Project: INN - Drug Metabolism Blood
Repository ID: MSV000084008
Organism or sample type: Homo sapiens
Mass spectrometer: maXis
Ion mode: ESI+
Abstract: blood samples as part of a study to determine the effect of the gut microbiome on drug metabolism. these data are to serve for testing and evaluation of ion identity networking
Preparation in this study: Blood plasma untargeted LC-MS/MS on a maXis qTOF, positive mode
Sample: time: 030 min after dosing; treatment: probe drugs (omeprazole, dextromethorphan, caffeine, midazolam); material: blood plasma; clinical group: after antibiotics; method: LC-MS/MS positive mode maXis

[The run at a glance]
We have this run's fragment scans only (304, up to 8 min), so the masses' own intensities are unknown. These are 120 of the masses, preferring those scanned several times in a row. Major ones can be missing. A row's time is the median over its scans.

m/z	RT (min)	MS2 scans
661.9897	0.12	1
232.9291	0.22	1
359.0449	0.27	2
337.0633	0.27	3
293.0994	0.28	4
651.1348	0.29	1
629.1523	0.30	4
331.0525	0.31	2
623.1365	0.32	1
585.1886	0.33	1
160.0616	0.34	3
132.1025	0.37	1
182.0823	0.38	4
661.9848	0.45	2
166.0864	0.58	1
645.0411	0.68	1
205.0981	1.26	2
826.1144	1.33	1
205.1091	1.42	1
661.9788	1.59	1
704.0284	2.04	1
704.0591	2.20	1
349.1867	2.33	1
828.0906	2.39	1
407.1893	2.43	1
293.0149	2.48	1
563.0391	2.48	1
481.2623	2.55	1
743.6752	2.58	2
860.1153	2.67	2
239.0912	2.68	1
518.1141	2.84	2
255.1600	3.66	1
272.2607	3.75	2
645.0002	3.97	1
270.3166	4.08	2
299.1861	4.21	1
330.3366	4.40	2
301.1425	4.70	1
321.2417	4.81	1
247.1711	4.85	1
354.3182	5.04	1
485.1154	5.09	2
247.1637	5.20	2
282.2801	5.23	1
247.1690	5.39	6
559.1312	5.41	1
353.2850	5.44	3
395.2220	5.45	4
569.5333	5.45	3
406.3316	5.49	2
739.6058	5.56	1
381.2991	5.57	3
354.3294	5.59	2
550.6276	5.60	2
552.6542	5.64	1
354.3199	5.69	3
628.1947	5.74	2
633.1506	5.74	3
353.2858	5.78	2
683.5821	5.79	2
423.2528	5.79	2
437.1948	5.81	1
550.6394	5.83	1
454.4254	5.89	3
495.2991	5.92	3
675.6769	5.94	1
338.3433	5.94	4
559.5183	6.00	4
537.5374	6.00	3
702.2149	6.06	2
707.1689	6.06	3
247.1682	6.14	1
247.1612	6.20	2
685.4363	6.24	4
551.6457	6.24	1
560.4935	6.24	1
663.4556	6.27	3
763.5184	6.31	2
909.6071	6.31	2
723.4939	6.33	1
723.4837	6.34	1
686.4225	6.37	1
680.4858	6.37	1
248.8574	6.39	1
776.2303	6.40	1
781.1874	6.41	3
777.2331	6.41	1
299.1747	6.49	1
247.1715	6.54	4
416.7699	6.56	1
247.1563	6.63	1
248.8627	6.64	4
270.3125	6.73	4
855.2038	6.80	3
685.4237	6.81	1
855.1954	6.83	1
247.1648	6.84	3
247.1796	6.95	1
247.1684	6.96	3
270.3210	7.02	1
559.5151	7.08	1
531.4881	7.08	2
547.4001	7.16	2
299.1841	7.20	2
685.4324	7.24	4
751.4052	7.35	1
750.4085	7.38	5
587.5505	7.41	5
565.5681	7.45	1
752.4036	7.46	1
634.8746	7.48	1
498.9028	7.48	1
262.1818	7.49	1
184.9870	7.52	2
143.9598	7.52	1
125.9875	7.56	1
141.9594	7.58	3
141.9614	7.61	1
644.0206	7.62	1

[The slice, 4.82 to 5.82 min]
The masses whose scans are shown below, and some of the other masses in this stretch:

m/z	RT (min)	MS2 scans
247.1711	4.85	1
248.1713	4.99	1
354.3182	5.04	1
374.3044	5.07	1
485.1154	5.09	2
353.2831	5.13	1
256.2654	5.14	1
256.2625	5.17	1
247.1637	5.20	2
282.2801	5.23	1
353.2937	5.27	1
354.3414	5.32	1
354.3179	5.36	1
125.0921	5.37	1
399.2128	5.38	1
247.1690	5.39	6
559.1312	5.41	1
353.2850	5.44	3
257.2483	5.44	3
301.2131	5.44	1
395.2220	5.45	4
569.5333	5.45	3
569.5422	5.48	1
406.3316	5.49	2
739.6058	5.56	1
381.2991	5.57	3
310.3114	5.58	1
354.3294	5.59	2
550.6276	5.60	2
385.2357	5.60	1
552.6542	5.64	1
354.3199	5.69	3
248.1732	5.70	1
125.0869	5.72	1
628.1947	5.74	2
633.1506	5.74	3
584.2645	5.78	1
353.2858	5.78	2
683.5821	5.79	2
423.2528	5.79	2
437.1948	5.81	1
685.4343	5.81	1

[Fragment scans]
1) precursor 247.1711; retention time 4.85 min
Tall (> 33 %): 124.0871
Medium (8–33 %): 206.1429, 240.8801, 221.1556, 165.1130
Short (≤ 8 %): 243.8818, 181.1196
Tentative composition C16H23O2+. A better scan would help confirm this. Estimated probability 0.68.
Peak assignments:
- 221.1556: C14H21O2+ (C2H2 lost)

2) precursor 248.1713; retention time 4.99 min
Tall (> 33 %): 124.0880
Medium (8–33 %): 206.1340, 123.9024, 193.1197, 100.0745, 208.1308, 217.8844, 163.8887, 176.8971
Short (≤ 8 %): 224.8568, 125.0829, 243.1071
Tentative composition C12H19N6+. The selected precursor is its M+1 isotope peak. Estimated probability 0.63.

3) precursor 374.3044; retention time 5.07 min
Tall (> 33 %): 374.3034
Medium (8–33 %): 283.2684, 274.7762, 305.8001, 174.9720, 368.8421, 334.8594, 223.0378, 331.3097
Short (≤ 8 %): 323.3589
Tentative composition C22H41NNaO2+. This ion alone may not settle the call.

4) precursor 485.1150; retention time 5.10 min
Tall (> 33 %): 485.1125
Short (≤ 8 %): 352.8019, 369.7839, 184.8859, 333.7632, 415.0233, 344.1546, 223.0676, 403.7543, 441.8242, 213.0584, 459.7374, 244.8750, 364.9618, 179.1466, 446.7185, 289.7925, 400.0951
Tentative composition C23H21F3N2NaO3S+. This ion alone may not settle the call.

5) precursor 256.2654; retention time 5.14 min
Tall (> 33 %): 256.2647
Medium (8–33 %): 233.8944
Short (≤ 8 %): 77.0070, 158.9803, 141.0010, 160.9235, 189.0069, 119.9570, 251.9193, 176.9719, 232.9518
Tentative composition C16H34NO+. A better scan would help confirm this.

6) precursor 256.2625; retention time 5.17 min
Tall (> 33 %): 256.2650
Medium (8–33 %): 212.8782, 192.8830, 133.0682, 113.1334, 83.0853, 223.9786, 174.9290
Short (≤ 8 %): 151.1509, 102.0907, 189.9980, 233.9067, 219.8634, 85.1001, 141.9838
Tentative composition C16H34NO+. A better scan would help confirm this.

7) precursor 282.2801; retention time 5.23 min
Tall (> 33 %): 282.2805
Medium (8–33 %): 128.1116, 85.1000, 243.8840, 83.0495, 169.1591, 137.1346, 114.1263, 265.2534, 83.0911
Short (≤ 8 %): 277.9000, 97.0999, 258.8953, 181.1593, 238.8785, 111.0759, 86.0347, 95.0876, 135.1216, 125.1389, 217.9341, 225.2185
Tentative composition C18H36NO+.

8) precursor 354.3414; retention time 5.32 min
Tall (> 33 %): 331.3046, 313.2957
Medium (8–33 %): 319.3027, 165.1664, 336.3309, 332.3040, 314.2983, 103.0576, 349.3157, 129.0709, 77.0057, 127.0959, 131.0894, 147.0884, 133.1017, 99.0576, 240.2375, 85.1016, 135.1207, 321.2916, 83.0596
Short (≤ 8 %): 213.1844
Ion formula C22H44NO2+; adduct and structure open. A better scan would help confirm this. Much of the strong signal is not assigned to this ion.

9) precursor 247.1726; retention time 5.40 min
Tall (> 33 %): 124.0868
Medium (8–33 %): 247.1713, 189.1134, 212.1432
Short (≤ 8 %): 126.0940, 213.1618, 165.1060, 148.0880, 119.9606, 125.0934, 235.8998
Tentative composition C16H23O2+. A better scan would help confirm this. Estimated probability 0.85.

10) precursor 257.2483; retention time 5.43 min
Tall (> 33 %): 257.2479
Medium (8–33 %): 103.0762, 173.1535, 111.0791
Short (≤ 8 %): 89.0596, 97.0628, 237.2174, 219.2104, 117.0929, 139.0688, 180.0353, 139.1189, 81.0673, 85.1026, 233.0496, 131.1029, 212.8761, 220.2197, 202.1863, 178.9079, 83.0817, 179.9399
Ion formula C16H33O2+; adduct and structure open.

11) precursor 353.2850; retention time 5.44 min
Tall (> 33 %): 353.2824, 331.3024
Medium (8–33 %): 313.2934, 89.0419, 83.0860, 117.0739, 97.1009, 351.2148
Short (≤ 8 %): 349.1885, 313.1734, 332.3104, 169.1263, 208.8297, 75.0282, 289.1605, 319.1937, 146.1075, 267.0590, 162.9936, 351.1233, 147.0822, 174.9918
By mass alone: 97.1009 C7H13+, 83.0860 C6H11+.

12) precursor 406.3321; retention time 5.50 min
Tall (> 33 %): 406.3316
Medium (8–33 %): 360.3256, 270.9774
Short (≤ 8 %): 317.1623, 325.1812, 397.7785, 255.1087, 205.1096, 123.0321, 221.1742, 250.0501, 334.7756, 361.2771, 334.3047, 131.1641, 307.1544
Tentative composition C25H44NO3+.

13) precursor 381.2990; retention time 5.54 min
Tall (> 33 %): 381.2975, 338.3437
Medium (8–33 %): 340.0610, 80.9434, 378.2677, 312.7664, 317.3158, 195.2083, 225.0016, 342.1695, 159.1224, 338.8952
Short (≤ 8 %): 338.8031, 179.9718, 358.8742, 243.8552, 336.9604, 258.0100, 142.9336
Ion formula C21H42NaO4+; adduct and structure open. This ion alone may not settle the call.

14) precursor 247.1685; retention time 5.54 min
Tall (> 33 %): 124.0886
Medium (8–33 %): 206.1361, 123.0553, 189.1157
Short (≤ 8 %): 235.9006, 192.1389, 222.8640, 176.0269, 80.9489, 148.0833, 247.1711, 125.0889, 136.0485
Tentative composition C12H19N6+. A better scan would help confirm this. Estimated probability 0.82.
Peak assignments:
- 124.0886: C6H10N3+
- 189.1157: C10H13N4+ (C2H6N2 lost)

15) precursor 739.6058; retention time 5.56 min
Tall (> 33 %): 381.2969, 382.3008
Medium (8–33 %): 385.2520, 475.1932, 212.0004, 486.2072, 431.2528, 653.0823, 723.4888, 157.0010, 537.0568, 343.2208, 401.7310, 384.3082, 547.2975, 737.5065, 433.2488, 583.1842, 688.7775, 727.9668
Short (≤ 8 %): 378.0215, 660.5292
Ion formula C42H84NaO8+; adduct and structure open. A better scan would help confirm this.

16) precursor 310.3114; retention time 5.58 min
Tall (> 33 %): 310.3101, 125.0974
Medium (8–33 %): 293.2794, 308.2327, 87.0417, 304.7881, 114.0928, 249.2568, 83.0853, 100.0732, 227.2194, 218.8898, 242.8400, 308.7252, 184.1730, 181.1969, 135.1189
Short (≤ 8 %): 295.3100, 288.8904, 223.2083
Tentative composition C20H40NO+.

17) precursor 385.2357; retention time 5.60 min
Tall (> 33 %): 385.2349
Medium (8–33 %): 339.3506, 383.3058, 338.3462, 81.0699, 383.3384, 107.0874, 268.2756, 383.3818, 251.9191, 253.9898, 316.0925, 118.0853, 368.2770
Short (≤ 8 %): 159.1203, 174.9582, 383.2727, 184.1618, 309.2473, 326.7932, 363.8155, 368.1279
Tentative composition C22H34NaO4+. A better scan would help confirm this.

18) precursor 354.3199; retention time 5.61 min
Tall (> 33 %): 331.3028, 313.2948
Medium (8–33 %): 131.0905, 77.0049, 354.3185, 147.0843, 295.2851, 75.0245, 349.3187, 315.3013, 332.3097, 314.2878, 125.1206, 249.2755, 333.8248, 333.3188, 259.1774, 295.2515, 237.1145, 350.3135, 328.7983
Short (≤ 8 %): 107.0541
No confident match or formula.

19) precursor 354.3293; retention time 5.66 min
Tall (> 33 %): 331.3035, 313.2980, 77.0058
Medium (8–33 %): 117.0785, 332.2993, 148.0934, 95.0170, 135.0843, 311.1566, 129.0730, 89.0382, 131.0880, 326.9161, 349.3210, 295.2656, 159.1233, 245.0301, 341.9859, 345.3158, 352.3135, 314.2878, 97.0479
Unknown.

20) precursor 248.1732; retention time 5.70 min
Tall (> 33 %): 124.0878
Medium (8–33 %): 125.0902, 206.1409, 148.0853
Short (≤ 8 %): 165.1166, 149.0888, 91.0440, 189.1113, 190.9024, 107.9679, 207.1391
Tentative composition C12H19N6+. The selected precursor is its M+1 isotope peak. Estimated probability 0.85.

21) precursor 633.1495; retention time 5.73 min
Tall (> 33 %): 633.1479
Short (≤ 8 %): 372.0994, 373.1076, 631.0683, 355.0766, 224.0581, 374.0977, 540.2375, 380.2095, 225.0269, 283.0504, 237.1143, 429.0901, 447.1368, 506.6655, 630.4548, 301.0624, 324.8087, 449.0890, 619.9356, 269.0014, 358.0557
Tentative composition C27H30NaO16+. This ion alone may not settle the call. Estimated probability 0.75.
Peak assignments:
- 237.1143: C13H17O4+
- 355.0766: C17H16NaO7+
- 633.1479: C27H30NaO16+ precursor

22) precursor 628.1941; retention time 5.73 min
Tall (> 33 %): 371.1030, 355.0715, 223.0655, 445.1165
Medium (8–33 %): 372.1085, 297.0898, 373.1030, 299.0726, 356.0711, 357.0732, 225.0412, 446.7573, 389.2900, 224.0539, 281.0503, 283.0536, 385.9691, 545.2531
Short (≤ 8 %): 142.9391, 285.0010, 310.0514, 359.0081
Tentative composition C27H34NO16+. A better scan would help confirm this. Estimated probability 0.70.
Peak assignments:
- 224.0539: C10H10NO5+
- 225.0412: C10H9O6+
- 281.0503: C9H13O10+
- 297.0898: C21H13O2+
- 356.0711: C7H18NO15+
- 359.0081: C9H11O15+

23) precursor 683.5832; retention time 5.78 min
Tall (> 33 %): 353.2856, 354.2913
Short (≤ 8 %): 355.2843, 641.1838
Formula candidates: C40H80N2O4P+ 0.09.

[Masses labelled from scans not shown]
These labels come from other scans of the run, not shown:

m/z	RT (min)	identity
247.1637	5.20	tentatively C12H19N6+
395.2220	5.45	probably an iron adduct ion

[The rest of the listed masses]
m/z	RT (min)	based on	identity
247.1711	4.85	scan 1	tentatively C16H23O2+
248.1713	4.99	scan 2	perhaps an isotope peak of C12H19N6+
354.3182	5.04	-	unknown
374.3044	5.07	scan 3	tentatively C22H41NNaO2+
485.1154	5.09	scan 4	tentatively C23H21F3N2NaO3S+
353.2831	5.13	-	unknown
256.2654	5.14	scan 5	tentatively C16H34NO+
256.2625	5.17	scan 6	tentatively C16H34NO+
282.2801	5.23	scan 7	tentatively C18H36NO+
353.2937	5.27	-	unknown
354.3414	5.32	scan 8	probably C22H44NO2+ (the spectrum may be mixed)
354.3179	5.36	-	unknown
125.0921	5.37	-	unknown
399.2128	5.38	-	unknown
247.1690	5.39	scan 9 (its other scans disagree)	tentatively C16H23O2+
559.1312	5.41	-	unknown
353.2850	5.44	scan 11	unknown
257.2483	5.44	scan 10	probably C16H33O2+
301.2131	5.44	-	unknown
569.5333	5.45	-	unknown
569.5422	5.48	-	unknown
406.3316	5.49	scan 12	tentatively C25H44NO3+
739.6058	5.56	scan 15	probably C42H84NaO8+
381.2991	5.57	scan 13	probably C21H42NaO4+
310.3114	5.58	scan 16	tentatively C20H40NO+
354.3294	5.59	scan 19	unknown
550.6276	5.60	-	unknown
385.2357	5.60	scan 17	tentatively C22H34NaO4+
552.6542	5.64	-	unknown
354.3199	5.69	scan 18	unknown
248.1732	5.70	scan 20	perhaps an isotope peak of C12H19N6+
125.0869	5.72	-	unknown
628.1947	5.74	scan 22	tentatively C27H34NO16+
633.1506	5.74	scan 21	tentatively C27H30NaO16+
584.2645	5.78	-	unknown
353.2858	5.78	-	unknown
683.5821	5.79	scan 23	unknown
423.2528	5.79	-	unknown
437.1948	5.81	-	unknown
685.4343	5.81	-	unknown